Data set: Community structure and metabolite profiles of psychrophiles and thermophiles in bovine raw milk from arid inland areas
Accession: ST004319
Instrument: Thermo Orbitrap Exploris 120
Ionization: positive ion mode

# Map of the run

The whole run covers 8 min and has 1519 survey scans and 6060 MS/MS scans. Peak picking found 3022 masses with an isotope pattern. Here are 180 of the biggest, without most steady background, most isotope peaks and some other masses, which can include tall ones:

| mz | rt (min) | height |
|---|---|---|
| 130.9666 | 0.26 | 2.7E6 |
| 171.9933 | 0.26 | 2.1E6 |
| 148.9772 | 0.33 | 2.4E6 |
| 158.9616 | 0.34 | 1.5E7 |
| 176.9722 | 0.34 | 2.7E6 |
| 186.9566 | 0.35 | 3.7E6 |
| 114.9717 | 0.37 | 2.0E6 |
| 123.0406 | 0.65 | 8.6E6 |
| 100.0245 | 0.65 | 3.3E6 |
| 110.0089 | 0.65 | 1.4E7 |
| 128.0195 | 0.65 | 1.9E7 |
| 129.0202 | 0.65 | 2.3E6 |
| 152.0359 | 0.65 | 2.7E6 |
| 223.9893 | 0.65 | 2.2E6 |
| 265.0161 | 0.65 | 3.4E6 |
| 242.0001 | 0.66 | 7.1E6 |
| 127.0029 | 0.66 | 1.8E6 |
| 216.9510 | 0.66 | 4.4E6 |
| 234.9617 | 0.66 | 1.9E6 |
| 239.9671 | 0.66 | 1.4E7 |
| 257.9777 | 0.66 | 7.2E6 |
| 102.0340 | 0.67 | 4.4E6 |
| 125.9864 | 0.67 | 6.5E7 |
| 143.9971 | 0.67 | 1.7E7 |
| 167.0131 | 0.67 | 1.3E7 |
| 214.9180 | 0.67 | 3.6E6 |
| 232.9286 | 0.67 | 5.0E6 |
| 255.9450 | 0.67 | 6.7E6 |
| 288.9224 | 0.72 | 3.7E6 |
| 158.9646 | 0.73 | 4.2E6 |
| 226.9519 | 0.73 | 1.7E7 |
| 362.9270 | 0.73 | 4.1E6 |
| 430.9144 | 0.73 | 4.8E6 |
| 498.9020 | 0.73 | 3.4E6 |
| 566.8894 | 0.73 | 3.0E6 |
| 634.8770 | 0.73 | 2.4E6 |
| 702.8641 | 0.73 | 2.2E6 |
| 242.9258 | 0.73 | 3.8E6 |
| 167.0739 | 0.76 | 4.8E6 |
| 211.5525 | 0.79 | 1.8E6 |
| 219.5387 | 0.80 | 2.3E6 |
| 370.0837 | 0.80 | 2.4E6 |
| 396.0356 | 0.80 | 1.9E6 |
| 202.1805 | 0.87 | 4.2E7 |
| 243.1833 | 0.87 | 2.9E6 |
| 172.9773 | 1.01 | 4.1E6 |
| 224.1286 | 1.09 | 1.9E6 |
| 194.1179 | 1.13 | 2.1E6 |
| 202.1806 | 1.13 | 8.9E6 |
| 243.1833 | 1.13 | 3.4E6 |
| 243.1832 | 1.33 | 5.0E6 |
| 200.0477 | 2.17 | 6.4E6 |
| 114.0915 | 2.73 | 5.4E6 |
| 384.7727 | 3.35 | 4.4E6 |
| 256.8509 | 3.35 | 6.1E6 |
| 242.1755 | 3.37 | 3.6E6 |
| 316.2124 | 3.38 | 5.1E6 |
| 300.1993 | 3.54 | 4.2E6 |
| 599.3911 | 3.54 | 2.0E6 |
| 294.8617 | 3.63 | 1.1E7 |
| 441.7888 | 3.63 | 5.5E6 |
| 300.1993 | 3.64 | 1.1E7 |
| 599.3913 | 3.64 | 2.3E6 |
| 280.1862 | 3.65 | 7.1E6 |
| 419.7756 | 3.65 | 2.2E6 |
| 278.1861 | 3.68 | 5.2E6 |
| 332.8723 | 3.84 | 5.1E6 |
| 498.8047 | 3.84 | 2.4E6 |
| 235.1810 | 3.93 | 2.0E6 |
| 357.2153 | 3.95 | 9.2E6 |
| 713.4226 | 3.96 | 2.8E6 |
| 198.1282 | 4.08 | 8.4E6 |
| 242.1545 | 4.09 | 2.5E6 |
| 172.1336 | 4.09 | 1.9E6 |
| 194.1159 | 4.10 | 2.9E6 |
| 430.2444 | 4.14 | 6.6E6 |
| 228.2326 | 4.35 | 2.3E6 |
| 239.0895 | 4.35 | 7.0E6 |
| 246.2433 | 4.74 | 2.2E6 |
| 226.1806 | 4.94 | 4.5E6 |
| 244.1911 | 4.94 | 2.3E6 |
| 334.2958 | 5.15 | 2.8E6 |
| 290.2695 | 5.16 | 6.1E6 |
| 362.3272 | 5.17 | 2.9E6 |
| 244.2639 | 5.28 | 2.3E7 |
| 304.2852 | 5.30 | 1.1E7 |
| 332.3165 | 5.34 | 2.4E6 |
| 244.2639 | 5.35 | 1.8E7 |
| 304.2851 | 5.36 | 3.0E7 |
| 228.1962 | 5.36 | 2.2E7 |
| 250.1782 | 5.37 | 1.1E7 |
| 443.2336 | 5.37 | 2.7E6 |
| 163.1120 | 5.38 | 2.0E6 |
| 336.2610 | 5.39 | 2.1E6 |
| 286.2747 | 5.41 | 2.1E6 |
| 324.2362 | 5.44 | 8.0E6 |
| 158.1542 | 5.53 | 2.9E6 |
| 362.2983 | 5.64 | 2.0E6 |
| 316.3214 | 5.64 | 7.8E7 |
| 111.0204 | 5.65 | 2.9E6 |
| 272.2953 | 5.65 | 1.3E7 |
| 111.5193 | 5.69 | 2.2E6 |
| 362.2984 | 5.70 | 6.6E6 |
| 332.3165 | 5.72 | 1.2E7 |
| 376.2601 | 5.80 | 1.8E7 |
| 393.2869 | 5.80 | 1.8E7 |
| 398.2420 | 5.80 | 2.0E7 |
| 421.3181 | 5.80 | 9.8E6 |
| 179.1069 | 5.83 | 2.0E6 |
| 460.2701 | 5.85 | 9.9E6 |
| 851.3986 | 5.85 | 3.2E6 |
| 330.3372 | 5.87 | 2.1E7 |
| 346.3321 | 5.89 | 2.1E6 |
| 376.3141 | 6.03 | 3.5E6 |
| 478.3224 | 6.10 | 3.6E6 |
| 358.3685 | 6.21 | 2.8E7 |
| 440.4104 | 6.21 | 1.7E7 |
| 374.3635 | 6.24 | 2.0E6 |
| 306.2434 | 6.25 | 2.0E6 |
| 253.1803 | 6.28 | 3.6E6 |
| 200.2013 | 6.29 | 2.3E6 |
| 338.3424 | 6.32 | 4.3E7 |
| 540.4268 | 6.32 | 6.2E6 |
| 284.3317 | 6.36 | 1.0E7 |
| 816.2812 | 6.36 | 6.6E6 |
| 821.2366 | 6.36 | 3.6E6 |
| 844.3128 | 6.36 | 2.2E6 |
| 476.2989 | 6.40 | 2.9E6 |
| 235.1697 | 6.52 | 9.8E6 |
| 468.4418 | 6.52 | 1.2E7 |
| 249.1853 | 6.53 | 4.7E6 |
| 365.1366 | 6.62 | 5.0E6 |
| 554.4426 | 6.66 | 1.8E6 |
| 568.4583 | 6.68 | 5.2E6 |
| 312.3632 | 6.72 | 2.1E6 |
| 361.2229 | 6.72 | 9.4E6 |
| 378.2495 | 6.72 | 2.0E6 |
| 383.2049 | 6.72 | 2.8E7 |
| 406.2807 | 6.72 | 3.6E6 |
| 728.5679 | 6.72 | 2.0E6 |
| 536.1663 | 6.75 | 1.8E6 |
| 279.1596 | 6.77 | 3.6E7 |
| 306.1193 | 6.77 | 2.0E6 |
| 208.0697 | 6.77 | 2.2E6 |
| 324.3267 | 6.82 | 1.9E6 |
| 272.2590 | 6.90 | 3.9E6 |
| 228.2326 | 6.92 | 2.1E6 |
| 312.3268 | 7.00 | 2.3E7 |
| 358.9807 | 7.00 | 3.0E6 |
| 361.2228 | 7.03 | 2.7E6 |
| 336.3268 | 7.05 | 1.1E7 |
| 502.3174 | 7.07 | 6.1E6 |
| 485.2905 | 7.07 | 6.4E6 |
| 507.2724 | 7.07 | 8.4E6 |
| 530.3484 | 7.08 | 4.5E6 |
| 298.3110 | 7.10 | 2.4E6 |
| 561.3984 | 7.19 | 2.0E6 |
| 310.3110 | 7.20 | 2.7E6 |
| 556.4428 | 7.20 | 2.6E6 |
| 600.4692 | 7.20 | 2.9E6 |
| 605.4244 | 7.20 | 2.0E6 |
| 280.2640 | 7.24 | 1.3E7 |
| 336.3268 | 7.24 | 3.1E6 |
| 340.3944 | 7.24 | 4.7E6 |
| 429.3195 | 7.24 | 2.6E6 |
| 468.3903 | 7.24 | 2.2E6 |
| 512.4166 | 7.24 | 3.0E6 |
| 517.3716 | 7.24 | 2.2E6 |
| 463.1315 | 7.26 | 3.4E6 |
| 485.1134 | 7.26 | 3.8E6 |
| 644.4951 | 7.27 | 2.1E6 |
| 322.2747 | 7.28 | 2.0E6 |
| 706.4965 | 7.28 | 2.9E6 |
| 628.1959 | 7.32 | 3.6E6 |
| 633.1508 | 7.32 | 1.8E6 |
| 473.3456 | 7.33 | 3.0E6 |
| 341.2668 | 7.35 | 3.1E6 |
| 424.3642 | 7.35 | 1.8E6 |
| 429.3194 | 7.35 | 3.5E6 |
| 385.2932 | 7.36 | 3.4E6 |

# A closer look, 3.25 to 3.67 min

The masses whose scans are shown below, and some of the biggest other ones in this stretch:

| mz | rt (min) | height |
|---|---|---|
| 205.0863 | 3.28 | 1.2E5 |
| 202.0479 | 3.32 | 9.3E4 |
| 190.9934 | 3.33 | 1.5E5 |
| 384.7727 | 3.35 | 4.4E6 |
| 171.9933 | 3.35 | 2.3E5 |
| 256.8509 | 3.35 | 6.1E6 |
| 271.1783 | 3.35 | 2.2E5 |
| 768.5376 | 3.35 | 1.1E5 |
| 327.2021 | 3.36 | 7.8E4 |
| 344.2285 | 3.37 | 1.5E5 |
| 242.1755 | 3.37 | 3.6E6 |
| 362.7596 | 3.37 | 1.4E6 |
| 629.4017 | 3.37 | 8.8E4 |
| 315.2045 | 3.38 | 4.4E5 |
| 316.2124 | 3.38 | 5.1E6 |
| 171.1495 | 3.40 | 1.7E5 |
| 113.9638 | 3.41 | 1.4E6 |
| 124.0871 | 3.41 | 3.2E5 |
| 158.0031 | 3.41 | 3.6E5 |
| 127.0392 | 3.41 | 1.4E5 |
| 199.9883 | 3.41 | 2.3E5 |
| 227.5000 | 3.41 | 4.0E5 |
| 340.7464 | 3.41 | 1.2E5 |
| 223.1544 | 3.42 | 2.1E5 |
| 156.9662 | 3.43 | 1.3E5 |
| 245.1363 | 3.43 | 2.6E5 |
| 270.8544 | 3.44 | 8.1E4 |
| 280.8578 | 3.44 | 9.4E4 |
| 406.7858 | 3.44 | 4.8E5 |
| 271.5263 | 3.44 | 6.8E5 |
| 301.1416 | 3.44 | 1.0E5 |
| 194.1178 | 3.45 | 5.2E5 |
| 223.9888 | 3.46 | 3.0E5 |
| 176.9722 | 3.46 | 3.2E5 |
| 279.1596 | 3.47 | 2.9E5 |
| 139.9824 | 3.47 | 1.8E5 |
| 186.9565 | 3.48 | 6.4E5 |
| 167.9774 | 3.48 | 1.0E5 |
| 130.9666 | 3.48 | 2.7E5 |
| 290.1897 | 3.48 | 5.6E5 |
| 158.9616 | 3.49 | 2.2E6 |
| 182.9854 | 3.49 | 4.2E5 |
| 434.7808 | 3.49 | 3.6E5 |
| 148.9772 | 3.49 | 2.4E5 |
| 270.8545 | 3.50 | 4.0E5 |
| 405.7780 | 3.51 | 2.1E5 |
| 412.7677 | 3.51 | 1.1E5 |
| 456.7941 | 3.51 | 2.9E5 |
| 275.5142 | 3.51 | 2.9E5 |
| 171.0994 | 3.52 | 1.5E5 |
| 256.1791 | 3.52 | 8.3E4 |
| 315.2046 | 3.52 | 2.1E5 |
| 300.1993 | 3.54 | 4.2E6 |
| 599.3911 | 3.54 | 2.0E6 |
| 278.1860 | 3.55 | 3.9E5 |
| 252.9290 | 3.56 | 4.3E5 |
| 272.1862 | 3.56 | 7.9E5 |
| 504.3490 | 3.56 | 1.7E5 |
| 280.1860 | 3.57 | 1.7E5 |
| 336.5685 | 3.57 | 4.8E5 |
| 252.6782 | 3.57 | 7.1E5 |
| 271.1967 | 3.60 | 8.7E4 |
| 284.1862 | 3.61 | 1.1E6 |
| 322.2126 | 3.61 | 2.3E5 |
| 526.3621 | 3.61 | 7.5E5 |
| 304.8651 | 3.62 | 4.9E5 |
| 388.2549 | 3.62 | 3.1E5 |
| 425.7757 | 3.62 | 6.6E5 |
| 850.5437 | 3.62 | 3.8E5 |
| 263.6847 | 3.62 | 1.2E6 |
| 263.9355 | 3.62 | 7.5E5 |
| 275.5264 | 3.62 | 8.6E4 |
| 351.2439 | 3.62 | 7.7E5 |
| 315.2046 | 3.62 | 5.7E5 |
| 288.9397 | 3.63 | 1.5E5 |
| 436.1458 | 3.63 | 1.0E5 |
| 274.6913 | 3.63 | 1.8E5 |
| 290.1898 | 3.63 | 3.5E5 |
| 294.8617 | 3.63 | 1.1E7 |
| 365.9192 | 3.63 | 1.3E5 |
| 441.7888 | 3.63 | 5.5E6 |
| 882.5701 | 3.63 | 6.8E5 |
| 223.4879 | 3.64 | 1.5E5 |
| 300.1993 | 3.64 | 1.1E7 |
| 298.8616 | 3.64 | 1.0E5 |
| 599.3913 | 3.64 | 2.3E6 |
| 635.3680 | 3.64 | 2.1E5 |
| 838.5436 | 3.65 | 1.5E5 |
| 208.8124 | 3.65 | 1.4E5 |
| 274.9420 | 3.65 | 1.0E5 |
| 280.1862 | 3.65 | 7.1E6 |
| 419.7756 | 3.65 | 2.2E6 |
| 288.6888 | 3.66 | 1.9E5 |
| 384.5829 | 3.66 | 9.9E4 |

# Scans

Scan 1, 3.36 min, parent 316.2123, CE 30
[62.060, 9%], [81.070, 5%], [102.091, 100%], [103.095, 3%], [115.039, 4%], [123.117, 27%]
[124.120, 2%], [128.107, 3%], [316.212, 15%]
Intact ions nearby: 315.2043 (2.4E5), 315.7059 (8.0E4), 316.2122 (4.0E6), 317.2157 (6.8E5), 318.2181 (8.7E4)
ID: C16H30NO5+; most likely C16H29NO5 as [M+H]+. No structure assigned. Confidence 0.91. Class: Fatty Acyls.
Structure candidates for C16H29NO5 [M+H]+, most likely first: COC(=O)CCC(=O)OCCN1C(C)(C)CC(O)CC1(C)C: 0.11; CC1(C)CC(OC(=O)CCCC(=O)O)CC(C)(C)N1CCO (in silico): 0.03; COC(=O)CCC(=O)OC1CC(C)(C)N(CCO)C(C)(C)C1 (in silico): 0.03; other: 0.83
Peak formulas, by exact mass: 62.060 C2H8NO+; 81.070 C6H9+; 102.091 C5H12NO+; 115.039 C5H7O3+; 123.117 C9H15+ loss of C7H15NO5; 316.212 precursor

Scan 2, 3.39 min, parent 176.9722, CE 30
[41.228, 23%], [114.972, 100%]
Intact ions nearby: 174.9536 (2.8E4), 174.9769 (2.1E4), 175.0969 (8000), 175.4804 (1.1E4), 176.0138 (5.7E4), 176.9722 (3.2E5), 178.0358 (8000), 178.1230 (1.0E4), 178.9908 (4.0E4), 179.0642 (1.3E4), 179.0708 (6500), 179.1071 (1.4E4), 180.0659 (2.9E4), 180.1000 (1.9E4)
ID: Reads as inorganic or metal-containing ion. A better scan would help confirm this. Confidence 0.78.

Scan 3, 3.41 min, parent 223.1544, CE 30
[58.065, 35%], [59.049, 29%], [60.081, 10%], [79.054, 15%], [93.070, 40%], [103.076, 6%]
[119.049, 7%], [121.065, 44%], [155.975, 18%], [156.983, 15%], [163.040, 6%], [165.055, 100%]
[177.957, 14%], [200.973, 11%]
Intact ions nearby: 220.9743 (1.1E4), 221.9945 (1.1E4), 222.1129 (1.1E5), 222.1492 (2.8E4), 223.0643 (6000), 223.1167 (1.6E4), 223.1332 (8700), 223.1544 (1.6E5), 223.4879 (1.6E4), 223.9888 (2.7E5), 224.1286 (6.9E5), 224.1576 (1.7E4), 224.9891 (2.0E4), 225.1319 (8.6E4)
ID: Ion formula probably C10H23O5+. Some main peaks are unassigned, so the spectrum may be mixed.

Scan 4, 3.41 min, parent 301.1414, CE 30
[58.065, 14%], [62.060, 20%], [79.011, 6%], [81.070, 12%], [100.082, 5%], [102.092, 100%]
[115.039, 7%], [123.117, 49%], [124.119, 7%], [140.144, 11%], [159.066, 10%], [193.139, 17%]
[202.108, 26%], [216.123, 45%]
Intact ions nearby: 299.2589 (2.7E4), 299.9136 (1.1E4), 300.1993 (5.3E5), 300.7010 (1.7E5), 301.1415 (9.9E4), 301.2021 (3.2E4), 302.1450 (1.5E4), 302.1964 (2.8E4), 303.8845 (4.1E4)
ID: The ion is C16H22NaO4+. This ion alone may not settle the call. Some main peaks are unassigned, so the spectrum may be mixed. The spectrum may be mixed.

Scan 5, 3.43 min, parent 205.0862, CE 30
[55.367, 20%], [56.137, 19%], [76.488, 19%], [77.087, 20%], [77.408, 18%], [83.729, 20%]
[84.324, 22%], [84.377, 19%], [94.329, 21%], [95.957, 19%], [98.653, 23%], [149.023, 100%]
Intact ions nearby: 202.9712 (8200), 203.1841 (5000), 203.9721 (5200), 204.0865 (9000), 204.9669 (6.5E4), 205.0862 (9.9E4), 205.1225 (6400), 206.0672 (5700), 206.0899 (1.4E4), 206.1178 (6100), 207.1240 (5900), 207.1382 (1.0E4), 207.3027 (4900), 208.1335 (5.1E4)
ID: The ion is C12H13O3+. Some main peaks are unassigned, so the spectrum may be mixed.

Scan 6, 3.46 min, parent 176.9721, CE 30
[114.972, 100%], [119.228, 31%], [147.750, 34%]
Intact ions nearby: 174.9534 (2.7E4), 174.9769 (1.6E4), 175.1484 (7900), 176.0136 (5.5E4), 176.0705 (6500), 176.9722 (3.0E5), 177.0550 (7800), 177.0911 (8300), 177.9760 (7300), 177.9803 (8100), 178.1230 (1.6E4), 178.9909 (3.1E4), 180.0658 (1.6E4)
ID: Reads as inorganic or metal-containing ion. A better scan would help confirm this. Confidence 0.78.

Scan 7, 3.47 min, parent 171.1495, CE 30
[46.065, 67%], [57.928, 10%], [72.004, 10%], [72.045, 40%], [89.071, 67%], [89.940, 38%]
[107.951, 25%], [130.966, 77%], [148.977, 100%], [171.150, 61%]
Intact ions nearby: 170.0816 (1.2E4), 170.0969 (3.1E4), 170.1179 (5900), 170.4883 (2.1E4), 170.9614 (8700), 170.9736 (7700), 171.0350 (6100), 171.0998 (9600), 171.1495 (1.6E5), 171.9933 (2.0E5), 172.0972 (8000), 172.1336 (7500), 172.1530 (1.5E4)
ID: Ion formula probably C9H19N2O+. Some main peaks are unassigned, so the spectrum may be mixed.

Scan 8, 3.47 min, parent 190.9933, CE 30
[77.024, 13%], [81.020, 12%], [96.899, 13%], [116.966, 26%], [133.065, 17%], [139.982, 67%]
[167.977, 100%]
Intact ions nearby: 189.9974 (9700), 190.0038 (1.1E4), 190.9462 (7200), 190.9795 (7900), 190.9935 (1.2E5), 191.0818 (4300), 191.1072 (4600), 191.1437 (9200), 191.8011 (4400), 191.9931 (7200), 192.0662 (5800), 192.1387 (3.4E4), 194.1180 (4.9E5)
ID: Reads as inorganic or metal-containing ion. Confidence 0.80.

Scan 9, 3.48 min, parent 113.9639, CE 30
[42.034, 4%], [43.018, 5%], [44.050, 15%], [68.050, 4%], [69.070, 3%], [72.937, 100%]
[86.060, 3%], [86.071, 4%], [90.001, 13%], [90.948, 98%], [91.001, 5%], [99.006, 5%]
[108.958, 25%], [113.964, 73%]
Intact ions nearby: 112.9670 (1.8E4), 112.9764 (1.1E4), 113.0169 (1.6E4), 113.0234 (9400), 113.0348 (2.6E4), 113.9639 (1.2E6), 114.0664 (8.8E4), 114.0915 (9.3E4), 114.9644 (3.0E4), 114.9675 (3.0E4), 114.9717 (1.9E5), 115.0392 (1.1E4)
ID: Reads as iron adduct ion (FeC2H4NO+). Confidence 0.97.

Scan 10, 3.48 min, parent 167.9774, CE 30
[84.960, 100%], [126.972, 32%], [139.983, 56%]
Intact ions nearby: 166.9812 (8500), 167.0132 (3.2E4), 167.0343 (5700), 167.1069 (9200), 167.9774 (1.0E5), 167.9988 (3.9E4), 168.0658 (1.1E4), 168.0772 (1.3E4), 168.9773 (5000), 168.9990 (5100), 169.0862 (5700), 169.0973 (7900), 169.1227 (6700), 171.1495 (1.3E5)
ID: Reads as inorganic or metal-containing ion. A better scan would help confirm this. Confidence 0.78.

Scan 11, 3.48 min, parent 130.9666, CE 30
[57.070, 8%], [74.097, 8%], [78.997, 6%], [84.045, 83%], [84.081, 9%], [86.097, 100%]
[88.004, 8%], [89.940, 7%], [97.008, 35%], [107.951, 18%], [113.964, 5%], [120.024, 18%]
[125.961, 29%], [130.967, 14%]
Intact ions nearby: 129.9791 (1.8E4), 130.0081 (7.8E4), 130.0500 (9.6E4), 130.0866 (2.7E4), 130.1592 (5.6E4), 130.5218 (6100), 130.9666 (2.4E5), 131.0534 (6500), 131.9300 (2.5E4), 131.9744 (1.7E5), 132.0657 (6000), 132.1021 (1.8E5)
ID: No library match. No confident formula.

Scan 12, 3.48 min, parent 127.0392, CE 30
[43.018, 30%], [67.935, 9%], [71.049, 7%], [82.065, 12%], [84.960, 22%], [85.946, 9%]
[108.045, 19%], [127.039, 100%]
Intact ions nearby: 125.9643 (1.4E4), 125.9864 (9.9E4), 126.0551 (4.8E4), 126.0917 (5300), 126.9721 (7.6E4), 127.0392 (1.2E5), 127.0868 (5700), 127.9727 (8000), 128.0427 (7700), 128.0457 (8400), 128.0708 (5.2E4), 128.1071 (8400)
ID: The ion is C6H7O3+.

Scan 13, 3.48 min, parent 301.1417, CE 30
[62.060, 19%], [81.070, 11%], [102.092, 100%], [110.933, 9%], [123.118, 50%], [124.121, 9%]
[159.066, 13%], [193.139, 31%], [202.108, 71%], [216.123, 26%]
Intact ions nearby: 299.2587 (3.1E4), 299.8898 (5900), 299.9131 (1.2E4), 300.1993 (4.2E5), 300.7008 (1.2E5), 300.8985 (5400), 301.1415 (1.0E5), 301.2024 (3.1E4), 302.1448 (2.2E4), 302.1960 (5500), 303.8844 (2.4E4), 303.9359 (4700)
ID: The ion is C16H22NaO4+. This ion alone may not settle the call. Some main peaks are unassigned, so the spectrum may be mixed. The spectrum may be mixed.

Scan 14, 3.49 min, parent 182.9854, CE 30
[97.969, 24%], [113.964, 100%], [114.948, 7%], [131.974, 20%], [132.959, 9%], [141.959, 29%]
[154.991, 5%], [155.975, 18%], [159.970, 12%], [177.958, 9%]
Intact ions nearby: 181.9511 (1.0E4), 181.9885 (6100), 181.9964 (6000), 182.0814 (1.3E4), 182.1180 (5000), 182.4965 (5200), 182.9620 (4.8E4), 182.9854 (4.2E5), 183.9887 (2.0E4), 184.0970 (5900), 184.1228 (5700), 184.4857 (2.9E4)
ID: Reads as inorganic or metal-containing ion. Confidence 0.80.

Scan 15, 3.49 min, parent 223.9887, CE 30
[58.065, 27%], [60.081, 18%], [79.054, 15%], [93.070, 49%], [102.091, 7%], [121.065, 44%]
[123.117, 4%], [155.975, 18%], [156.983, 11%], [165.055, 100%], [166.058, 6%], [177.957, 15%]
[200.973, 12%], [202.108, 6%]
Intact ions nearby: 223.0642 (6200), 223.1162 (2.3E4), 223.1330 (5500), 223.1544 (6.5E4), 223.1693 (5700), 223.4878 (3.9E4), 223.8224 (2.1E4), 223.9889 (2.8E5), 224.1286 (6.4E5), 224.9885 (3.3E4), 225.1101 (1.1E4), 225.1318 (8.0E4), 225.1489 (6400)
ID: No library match. No confident formula. The spectrum may be mixed.

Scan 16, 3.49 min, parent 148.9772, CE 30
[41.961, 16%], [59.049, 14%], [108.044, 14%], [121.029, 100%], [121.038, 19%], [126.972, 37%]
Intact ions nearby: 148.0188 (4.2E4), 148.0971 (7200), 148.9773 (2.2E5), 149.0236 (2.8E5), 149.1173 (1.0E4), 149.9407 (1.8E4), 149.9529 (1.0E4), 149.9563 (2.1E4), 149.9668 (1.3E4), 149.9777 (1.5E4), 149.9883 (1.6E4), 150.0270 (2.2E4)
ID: Reads as iron adduct ion (FeC3H6N2Na+). A better scan would help confirm this. Confidence 0.94. The spectrum may be mixed.

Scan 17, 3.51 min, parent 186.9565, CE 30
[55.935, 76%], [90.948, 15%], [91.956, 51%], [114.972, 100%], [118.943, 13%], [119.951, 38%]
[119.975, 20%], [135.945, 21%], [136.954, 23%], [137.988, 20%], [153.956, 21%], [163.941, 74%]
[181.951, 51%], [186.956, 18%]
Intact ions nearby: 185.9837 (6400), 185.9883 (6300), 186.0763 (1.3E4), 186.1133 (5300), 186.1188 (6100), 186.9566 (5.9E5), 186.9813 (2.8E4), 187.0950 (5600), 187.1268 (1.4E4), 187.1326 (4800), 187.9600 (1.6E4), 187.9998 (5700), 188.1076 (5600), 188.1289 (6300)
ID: Reads as inorganic or metal-containing ion. Confidence 0.80.

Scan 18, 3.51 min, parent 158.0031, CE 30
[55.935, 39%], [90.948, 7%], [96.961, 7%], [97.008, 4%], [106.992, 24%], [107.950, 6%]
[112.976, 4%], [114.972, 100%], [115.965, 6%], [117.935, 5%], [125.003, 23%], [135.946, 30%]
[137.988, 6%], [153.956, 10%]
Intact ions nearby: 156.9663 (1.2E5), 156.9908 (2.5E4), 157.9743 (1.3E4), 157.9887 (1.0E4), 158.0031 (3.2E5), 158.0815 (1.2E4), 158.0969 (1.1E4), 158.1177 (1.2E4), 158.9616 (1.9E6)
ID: Reads as inorganic or metal-containing ion. Confidence 0.80.

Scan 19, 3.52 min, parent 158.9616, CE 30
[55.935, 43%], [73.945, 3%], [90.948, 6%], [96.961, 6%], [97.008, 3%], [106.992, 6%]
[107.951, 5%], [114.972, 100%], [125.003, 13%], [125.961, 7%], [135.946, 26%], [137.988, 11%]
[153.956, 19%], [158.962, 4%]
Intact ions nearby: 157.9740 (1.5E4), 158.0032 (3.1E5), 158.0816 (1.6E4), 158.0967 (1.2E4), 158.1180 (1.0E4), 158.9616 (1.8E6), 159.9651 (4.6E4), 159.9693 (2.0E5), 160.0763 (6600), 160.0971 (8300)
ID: Reads as salt cluster ion. Confidence 0.80.

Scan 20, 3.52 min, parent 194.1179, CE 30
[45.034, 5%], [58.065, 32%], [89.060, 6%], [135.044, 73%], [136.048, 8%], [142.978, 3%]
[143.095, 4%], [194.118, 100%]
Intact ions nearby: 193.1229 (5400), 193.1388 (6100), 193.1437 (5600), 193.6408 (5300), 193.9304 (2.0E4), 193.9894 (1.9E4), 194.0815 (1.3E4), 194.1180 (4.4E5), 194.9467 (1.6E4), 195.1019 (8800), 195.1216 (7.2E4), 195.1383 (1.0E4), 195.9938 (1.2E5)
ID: Ion formula probably C11H16NO2+. Confidence 0.66.
Structure candidates for C11H16NO2 [M]+, most likely first: (3-carboxyphenyl)methyl-trimethylazanium, C[N+](C)(C)Cc1cccc(C(=O)O)c1: 0.47; (4-carboxyphenyl)methyl-trimethylazanium, C[N+](C)(C)Cc1ccc(C(=O)O)cc1: 0.05; other: 0.48
Peak formulas, by exact mass: 45.034 C2H5O+ loss of C9H11NO; 58.065 C3H8N+ loss of C8H8O2; 135.044 C8H7O2+ loss of C3H9N; 194.118 precursor

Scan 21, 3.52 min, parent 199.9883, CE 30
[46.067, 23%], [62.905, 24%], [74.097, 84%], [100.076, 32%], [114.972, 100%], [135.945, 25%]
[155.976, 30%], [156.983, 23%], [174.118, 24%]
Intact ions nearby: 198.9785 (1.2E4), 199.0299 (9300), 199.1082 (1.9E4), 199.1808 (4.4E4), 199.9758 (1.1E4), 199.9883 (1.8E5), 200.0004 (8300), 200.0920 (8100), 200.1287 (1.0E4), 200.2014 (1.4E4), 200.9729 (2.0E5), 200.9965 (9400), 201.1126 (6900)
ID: Reads as iron adduct ion (FeC5H8N2O3+). A better scan would help confirm this. Confidence 0.93.

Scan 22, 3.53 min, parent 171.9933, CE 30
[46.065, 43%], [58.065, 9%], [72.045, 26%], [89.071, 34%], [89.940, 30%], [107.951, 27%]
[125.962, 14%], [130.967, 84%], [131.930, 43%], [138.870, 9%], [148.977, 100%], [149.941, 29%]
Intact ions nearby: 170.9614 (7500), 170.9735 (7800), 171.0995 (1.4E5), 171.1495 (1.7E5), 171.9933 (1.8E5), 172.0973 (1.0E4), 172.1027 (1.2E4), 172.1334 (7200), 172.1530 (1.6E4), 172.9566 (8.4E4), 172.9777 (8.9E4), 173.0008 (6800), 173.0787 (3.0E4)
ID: Reads as inorganic or metal-containing ion. Confidence 0.80.

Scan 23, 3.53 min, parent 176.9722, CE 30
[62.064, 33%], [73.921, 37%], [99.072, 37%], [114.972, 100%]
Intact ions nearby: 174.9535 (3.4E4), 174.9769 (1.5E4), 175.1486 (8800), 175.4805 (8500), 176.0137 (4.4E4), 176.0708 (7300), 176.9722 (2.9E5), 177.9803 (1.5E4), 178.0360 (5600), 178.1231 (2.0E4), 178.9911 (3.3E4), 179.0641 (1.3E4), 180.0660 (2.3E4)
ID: Reads as inorganic or metal-containing ion. A better scan would help confirm this. Confidence 0.78.

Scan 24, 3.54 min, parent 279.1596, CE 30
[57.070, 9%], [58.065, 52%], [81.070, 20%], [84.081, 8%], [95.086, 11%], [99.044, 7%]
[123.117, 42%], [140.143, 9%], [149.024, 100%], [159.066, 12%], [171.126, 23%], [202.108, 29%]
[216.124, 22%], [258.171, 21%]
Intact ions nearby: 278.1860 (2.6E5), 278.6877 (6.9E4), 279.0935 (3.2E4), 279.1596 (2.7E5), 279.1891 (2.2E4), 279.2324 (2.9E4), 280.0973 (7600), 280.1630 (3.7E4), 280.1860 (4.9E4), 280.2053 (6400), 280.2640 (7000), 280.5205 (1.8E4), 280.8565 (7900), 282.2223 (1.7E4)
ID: The ion is C16H23O4+. A better scan would help confirm this. Confidence 0.96.
Structure candidates for C16H22O4 [M+H]+, most likely first: Diisobutyl phthalate, CC(C)COC(=O)c1ccccc1C(=O)OCC(C)C: 0.25; Octyl hydrogen phthalate, CCCCCCCCOC(=O)c1ccccc1C(=O)O: 0.05; Dibutyl phthalate, CCCCOC(=O)c1ccccc1C(=O)OCCCC: 0.04; MEHP, CCCCC(CC)COC(=O)c1ccccc1C(=O)O: 0.03; other: 0.63
Peak formulas, by exact mass: 57.070 C4H9+; 81.070 C6H9+ loss of C10H14O4; 95.086 C7H11+ loss of C9H12O4; 99.044 C5H7O2+ loss of C11H16O2; 123.117 C9H15+ loss of C7H8O4; 149.024 C8H5O3+ loss of C8H18O; 159.066 C7H11O4+ loss of C9H12

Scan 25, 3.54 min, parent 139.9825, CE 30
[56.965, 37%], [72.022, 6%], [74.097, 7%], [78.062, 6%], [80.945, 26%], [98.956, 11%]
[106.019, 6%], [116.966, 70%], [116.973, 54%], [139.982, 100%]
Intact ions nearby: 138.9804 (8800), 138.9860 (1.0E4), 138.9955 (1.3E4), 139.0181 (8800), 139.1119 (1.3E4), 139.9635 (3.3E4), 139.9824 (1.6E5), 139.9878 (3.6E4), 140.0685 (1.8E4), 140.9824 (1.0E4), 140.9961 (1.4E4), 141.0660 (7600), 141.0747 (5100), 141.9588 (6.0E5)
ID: Reads as inorganic or metal-containing ion. Confidence 0.80.

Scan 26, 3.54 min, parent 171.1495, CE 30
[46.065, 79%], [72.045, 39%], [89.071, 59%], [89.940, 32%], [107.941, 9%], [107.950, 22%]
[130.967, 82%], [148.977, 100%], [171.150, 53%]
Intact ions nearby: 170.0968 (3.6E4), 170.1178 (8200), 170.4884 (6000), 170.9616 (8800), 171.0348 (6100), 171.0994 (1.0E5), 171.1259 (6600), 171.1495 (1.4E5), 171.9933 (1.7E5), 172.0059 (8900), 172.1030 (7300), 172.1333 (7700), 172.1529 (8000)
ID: Ion formula probably C9H19N2O+.

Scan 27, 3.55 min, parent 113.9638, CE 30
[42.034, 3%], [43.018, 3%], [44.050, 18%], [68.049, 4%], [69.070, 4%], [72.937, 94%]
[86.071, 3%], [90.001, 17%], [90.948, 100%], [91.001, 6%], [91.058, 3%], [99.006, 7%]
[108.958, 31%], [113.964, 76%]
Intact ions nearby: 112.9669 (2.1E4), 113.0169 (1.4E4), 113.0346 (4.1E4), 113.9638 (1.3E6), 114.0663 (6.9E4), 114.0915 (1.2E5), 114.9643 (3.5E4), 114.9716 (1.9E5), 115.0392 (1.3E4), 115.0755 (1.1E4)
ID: Reads as iron adduct ion (FeC2H4NO+). Confidence 0.97.

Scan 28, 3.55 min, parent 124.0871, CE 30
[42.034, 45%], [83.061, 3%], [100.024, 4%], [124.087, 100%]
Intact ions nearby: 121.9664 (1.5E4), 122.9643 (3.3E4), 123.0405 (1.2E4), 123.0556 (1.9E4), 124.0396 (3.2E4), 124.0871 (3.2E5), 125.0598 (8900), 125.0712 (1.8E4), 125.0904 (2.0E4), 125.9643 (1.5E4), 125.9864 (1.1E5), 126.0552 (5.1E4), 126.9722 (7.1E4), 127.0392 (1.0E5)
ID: C6H10N3+; most likely C6H9N3 as [M+H]+. No structure assigned. Confidence 0.83.
Peak formulas, by exact mass: 42.034 C2H4N+ loss of C4H6N2; 83.061 C4H7N2+ loss of C2H3N; 124.087 precursor

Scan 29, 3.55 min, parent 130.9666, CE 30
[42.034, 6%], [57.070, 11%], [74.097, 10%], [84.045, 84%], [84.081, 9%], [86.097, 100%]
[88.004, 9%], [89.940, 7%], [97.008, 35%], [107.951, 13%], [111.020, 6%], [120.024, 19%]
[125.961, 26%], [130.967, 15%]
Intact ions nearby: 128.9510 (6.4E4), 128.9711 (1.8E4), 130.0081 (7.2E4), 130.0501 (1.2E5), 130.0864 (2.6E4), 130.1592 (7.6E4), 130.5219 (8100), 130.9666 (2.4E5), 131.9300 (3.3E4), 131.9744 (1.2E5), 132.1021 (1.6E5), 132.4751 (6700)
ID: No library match. No confident formula.

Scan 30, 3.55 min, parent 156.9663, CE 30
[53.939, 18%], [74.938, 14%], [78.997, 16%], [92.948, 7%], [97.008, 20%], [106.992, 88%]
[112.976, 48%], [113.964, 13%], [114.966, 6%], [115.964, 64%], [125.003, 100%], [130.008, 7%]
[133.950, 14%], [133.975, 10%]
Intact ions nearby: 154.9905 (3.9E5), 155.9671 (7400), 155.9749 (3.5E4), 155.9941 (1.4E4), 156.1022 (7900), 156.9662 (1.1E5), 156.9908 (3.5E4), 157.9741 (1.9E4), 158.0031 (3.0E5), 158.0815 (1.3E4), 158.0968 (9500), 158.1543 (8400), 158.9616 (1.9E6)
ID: Reads as inorganic or metal-containing ion. Confidence 0.80.

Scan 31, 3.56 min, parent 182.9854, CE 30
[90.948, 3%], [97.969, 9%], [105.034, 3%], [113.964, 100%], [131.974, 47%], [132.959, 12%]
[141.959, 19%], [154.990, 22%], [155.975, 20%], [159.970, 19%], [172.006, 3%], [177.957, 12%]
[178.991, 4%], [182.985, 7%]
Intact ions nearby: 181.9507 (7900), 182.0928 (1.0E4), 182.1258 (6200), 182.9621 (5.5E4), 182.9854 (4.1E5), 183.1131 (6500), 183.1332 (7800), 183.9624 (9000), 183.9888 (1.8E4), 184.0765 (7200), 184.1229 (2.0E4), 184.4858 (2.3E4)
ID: Reads as inorganic or metal-containing ion. Confidence 0.80.

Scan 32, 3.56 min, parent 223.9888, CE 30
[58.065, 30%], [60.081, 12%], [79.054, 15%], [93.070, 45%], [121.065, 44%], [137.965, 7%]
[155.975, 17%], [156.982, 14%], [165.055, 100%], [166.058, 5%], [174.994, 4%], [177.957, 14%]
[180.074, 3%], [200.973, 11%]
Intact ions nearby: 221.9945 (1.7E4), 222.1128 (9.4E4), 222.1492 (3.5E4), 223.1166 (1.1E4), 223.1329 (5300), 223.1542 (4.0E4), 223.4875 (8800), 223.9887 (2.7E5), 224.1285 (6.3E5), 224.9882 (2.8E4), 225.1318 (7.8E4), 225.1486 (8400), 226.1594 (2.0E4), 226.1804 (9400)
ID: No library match. No confident formula. The spectrum may be mixed.

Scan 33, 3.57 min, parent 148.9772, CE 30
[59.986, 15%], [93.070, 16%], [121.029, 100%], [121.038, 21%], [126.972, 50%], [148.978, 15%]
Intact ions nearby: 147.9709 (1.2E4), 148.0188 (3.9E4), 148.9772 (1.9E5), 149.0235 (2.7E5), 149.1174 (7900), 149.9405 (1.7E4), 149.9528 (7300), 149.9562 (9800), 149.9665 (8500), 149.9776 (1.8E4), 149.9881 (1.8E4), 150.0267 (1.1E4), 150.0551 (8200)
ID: Reads as iron adduct ion (FeC3H6N2Na+). A better scan would help confirm this. Confidence 0.94. The spectrum may be mixed.

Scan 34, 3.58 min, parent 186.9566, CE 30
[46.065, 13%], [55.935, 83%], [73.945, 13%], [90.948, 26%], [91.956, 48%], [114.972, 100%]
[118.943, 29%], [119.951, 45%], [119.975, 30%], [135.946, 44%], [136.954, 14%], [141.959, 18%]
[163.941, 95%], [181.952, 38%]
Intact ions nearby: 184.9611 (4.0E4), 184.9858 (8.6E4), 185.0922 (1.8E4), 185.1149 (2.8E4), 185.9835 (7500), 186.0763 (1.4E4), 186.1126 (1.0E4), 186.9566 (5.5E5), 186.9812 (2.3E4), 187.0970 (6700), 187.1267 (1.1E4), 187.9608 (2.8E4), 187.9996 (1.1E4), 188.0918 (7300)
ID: Reads as inorganic or metal-containing ion. Confidence 0.80.

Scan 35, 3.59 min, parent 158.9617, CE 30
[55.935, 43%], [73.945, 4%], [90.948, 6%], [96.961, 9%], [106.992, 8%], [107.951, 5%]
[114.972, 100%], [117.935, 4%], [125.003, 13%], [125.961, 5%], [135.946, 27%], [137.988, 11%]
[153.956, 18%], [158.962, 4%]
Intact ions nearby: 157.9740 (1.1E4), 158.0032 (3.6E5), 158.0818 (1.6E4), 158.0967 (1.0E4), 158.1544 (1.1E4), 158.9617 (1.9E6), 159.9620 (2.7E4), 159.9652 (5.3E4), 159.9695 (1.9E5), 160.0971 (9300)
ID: Reads as salt cluster ion. Confidence 0.80.

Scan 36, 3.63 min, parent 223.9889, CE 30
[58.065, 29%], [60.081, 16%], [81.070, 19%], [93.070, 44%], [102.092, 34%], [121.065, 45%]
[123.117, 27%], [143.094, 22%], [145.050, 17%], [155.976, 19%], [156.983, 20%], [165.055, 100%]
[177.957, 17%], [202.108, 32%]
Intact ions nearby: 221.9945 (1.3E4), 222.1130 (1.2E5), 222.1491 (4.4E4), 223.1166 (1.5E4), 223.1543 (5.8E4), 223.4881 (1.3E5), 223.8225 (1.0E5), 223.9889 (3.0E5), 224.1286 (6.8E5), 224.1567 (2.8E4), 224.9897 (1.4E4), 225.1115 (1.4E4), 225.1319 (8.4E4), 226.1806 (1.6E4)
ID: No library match. No confident formula. The spectrum may be mixed.

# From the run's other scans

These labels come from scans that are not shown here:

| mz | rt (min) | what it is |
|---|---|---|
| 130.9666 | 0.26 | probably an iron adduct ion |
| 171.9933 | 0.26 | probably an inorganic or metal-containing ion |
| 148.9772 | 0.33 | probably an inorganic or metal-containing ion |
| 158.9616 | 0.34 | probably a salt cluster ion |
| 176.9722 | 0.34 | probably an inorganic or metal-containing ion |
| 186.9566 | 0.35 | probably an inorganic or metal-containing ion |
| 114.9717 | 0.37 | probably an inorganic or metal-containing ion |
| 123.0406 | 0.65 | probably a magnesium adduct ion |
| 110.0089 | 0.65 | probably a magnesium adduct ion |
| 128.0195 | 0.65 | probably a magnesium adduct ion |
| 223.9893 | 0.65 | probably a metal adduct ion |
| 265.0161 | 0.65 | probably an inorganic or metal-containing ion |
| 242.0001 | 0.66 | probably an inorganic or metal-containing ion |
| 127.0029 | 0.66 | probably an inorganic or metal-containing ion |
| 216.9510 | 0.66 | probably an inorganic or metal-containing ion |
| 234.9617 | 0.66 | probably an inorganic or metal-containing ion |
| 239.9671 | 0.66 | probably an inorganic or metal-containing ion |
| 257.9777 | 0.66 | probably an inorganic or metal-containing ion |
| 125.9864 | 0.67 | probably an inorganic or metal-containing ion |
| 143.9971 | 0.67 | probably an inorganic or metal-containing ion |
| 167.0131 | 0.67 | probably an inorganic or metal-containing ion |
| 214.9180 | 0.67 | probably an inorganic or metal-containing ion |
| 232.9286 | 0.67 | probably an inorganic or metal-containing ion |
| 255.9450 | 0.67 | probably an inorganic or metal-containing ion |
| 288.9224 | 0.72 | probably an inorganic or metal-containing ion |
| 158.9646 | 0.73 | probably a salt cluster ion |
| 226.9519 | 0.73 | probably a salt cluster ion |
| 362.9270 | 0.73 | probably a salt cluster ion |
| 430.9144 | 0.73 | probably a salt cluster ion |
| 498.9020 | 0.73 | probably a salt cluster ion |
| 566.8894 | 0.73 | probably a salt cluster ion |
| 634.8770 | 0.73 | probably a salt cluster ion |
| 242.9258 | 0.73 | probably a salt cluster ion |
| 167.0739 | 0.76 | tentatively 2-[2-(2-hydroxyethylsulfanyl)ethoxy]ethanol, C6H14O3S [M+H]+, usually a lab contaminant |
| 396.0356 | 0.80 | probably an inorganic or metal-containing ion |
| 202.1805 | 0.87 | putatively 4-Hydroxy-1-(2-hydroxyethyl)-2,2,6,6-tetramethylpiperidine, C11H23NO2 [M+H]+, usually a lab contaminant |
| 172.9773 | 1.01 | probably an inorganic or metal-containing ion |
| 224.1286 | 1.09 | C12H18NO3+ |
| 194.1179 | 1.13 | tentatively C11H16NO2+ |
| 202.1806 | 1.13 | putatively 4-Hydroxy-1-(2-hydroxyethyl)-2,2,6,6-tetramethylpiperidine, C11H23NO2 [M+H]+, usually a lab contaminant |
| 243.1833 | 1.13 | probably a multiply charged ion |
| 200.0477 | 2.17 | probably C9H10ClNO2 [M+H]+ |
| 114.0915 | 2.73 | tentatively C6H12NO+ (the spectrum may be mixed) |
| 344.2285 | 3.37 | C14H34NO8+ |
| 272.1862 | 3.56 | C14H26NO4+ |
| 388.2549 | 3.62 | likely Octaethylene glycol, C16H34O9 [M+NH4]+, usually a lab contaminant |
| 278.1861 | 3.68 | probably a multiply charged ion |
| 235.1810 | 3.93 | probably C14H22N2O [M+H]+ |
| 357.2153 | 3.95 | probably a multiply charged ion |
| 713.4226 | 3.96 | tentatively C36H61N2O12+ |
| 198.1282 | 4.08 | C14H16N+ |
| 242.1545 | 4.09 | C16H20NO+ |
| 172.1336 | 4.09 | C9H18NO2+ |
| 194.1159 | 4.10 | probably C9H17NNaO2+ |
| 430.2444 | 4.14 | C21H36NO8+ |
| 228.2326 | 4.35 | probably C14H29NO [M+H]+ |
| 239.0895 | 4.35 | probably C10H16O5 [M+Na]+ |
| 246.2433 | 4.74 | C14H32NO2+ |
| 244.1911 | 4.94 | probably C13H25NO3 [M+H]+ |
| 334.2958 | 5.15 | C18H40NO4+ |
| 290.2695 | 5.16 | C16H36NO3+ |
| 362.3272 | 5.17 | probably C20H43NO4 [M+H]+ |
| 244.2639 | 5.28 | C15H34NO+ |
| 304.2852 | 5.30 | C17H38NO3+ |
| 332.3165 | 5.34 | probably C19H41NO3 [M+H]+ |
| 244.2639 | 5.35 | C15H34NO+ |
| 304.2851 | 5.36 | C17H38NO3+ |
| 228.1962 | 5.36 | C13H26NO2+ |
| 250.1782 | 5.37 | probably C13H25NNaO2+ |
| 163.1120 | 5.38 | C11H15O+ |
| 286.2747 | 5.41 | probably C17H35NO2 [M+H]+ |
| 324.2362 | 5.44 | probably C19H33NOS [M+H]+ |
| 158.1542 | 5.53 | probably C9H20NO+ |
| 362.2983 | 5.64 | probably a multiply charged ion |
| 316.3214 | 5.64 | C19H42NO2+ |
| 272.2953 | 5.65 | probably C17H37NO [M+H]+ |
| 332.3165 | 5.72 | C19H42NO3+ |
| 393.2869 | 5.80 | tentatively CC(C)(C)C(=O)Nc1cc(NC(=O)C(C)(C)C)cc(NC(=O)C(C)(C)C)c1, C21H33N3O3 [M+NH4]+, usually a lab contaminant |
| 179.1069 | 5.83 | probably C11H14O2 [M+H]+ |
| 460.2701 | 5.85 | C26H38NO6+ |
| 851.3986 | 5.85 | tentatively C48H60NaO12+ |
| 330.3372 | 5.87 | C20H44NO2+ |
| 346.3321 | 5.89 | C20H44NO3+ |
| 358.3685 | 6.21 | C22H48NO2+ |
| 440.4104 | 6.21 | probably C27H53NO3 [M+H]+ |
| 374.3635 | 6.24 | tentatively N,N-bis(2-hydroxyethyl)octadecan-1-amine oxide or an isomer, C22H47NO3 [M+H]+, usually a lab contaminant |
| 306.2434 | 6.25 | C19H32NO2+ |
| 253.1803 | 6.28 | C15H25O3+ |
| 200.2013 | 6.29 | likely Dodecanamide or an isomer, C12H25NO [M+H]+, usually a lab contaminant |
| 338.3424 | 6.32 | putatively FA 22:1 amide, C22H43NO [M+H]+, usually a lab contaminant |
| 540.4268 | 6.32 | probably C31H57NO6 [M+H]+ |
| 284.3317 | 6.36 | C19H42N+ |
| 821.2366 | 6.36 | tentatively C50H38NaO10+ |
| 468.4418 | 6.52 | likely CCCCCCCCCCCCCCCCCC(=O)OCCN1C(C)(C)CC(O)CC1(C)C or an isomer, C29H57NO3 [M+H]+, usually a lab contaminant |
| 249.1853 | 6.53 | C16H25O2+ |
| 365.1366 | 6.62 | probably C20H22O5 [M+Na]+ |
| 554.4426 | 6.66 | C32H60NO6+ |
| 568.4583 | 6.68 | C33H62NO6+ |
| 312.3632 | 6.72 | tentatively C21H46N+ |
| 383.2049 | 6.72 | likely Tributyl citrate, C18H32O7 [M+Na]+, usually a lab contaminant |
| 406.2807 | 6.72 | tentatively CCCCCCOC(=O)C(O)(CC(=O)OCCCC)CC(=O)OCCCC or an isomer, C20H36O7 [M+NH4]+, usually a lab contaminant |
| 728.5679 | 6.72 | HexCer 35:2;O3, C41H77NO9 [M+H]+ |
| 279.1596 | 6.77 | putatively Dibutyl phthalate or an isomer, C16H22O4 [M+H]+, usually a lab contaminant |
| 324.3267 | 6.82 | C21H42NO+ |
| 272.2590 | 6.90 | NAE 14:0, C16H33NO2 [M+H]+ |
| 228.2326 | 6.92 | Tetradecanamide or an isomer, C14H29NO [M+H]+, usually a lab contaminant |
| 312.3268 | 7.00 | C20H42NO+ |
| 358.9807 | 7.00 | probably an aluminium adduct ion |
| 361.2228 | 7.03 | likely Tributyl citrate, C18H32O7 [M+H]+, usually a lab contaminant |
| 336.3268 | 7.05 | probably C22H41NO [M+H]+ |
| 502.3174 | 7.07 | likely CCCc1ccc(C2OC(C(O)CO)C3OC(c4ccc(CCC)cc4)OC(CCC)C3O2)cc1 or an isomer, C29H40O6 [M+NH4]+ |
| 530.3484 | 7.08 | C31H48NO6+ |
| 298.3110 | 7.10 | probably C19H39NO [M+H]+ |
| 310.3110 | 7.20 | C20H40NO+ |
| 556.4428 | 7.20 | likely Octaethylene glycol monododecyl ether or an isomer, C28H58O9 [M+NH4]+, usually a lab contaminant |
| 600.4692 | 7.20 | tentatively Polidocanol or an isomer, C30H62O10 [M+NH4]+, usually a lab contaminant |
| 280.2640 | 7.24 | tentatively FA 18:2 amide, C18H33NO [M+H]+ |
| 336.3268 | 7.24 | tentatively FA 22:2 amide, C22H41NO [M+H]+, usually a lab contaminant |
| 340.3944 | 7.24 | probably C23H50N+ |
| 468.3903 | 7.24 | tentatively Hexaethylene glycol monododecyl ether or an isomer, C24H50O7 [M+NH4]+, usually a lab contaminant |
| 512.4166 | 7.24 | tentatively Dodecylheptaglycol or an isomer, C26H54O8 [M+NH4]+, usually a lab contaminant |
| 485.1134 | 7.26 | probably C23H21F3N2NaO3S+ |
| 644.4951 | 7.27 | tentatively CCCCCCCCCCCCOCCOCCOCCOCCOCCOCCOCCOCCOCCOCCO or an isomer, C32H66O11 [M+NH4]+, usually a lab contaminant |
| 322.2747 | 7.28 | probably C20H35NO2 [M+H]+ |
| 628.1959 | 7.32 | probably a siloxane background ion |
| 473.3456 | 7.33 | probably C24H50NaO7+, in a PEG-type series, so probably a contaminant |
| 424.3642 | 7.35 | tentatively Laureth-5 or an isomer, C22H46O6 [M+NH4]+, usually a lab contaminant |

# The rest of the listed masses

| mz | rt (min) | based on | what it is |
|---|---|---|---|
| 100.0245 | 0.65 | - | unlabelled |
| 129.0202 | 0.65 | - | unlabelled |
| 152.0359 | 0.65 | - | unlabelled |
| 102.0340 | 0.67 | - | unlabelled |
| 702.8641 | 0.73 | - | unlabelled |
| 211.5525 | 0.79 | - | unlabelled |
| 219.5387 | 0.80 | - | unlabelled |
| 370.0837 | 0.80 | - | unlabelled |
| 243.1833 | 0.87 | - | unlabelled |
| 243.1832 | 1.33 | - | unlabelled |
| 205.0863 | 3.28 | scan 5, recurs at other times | probably C12H13O3+ (the spectrum may be mixed) (perhaps background, or a peak's tail) |
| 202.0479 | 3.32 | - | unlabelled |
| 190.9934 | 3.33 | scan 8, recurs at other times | probably an inorganic or metal-containing ion (perhaps background, or a peak's tail) |
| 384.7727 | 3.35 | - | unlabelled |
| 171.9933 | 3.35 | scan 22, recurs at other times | probably an inorganic or metal-containing ion (perhaps background, or a peak's tail) |
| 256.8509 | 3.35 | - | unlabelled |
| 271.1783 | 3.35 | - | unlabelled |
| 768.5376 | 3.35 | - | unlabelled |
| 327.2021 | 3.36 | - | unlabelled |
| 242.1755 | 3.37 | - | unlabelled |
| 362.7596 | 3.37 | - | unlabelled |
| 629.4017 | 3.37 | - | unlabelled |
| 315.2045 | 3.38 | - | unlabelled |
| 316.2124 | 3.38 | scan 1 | probably C16H29NO5 [M+H]+ |
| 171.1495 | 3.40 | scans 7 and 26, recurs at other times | tentatively C9H19N2O+ (the spectrum may be mixed) (perhaps background, or a peak's tail) |
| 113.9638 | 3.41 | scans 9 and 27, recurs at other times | probably an iron adduct ion (perhaps background, or a peak's tail) |
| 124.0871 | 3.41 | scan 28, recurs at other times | probably C6H9N3 [M+H]+ (perhaps background, or a peak's tail) |
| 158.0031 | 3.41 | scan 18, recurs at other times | probably an inorganic or metal-containing ion (perhaps background, or a peak's tail) |
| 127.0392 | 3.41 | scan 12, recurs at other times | probably C6H7O3+ (perhaps background, or a peak's tail) |
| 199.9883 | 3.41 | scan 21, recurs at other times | probably an iron adduct ion (perhaps background, or a peak's tail) |
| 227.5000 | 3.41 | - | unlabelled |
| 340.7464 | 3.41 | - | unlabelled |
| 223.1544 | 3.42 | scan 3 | tentatively C10H23O5+ (the spectrum may be mixed) |
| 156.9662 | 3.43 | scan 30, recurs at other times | probably an inorganic or metal-containing ion (perhaps background, or a peak's tail) |
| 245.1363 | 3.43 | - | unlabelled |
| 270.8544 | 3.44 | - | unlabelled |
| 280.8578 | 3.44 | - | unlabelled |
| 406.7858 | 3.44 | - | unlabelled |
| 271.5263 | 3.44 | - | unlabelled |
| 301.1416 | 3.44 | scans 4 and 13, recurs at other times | probably C16H22NaO4+ (the spectrum may be mixed) (perhaps background, or a peak's tail) |
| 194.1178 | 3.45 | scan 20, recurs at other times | tentatively C11H16NO2+ (perhaps background, or a peak's tail) |
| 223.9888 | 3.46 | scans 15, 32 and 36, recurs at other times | unlabelled (perhaps background, or a peak's tail) |
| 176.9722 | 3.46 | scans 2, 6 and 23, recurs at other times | probably an inorganic or metal-containing ion (perhaps background, or a peak's tail) |
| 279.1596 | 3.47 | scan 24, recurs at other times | probably C16H23O4+ (perhaps background, or a peak's tail) |
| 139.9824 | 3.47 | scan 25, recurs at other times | probably an inorganic or metal-containing ion (perhaps background, or a peak's tail) |
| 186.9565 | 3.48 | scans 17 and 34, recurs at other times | probably an inorganic or metal-containing ion (perhaps background, or a peak's tail) |
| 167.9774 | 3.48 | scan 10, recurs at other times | probably an inorganic or metal-containing ion (perhaps background, or a peak's tail) |
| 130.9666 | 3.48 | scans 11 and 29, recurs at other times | unlabelled (perhaps background, or a peak's tail) |
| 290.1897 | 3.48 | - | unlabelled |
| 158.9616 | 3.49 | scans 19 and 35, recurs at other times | probably a salt cluster ion (perhaps background, or a peak's tail) |
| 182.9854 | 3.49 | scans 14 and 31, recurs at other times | probably an inorganic or metal-containing ion (perhaps background, or a peak's tail) |
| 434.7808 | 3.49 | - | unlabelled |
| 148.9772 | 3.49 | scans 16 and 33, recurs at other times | probably an iron adduct ion (perhaps background, or a peak's tail) |
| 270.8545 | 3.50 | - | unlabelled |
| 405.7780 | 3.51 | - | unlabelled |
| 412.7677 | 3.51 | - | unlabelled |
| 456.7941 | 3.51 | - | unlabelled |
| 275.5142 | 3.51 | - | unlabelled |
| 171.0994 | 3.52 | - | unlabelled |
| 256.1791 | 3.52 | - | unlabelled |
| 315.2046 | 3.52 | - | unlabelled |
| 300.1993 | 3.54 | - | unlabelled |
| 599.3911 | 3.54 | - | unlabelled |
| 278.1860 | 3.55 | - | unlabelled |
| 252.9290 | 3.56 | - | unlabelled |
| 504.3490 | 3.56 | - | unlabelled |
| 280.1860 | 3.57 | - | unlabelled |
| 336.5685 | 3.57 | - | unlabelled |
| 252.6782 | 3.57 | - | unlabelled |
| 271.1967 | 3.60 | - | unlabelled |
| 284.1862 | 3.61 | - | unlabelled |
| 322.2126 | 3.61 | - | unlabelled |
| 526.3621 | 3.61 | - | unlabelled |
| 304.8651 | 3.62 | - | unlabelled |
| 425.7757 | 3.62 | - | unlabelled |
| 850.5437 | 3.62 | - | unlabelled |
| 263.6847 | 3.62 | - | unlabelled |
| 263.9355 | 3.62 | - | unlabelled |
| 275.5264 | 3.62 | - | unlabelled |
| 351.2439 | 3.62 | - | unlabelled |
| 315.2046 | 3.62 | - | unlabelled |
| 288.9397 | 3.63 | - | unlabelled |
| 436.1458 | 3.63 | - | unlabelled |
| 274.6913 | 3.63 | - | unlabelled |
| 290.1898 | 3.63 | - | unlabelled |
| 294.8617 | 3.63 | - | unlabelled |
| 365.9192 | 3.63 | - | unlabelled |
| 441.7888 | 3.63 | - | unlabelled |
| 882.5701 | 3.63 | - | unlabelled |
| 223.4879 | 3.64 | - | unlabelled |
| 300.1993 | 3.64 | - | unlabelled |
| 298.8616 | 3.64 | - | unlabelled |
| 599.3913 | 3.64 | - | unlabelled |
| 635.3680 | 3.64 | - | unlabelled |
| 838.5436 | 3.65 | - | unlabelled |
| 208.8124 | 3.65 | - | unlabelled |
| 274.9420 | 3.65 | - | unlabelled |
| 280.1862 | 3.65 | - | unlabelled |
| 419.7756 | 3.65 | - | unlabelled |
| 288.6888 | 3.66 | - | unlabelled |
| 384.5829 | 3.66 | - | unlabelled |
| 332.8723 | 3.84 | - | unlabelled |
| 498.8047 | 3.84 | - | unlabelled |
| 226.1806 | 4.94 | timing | probably [M+H-H2O]+ of the molecule that gives 244.1911 (C13H25NO3) |
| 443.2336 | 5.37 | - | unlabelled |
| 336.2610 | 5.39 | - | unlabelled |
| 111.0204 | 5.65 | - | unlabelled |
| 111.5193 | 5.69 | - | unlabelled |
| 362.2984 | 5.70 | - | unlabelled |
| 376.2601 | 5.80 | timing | probably [M+H]+ of the molecule that gives 393.2869 (C21H33N3O3), usually a lab contaminant |
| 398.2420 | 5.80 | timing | probably [M+Na]+ of the molecule that gives 393.2869 (C21H33N3O3), usually a lab contaminant |
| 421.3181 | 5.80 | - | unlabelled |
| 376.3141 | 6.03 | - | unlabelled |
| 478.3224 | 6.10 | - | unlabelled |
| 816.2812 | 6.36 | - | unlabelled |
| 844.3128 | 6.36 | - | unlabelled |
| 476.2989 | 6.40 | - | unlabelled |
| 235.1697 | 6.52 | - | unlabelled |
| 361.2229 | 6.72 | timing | probably [M+H]+ of the molecule that gives 383.2049 (likely Tributyl citrate), usually a lab contaminant |
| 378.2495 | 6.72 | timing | probably [M+NH4]+ of the molecule that gives 383.2049 (likely Tributyl citrate), usually a lab contaminant |
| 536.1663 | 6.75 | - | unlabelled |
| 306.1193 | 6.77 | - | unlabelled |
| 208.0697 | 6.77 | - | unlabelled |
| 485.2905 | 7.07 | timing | probably [M+H]+ of the molecule that gives 502.3174 (C29H40O6) |
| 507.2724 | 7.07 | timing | probably [M+Na]+ of the molecule that gives 502.3174 (C29H40O6) |
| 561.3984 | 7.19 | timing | probably [M+Na]+ of the molecule that gives 556.4428 (likely Octaethylene glycol monododecyl ether or an isomer), usually a lab contaminant |
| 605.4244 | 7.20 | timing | probably [M+Na]+ of the molecule that gives 600.4692 (tentatively Polidocanol or an isomer), usually a lab contaminant |
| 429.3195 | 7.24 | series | likely a PEG-type polymer or detergent, in a series 44.026 Da apart in neutral mass |
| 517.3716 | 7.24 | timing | probably [M+Na]+ of the molecule that gives 512.4166 (tentatively Dodecylheptaglycol or an isomer), usually a lab contaminant |
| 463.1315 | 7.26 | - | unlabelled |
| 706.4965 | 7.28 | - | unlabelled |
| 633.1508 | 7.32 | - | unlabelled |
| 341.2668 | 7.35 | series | likely a PEG-type polymer or detergent, in a series 44.026 Da apart in neutral mass |
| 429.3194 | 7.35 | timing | probably [M+Na]+ of the molecule that gives 424.3642 (tentatively Laureth-5 or an isomer), usually a lab contaminant |
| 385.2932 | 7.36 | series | likely a PEG-type polymer or detergent, in a series 44.026 Da apart in neutral mass |

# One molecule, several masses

- At 4.94 min, 2 masses probably come from one molecule, C13H25NO3: 244.1911 [M+H]+ and 226.1806 [M+H-H2O]+.
- At 5.80 min, 3 masses probably come from one molecule, tentatively CC(C)(C)C(=O)Nc1cc(NC(=O)C(C)(C)C)cc(NC(=O)C(C)(C)C)c1 (C21H33N3O3), usually a lab contaminant: 393.2869 [M+NH4]+, 376.2601 [M+H]+ and 398.2420 [M+Na]+.
- At 6.72 min, 3 masses probably come from one molecule, likely Tributyl citrate (C18H32O7), usually a lab contaminant: 383.2049 [M+Na]+, 361.2229 [M+H]+ and 378.2495 [M+NH4]+.
- At 7.07 min, 3 masses probably come from one molecule, likely CCCc1ccc(C2OC(C(O)CO)C3OC(c4ccc(CCC)cc4)OC(CCC)C3O2)cc1 or an isomer (C29H40O6): 502.3174 [M+NH4]+, 485.2905 [M+H]+ and 507.2724 [M+Na]+.
- At 7.20 min, 2 masses probably come from one molecule, likely Octaethylene glycol monododecyl ether or an isomer (C28H58O9), usually a lab contaminant: 556.4428 [M+NH4]+ and 561.3984 [M+Na]+.
- At 7.20 min, 2 masses probably come from one molecule, tentatively Polidocanol or an isomer (C30H62O10), usually a lab contaminant: 600.4692 [M+NH4]+ and 605.4244 [M+Na]+.
- At 7.24 min, 2 masses probably come from one molecule, tentatively Dodecylheptaglycol or an isomer (C26H54O8), usually a lab contaminant: 512.4166 [M+NH4]+ and 517.3716 [M+Na]+.
- At 7.35 min, 2 masses probably come from one molecule, tentatively Laureth-5 or an isomer (C22H46O6), usually a lab contaminant: 424.3642 [M+NH4]+ and 429.3194 [M+Na]+.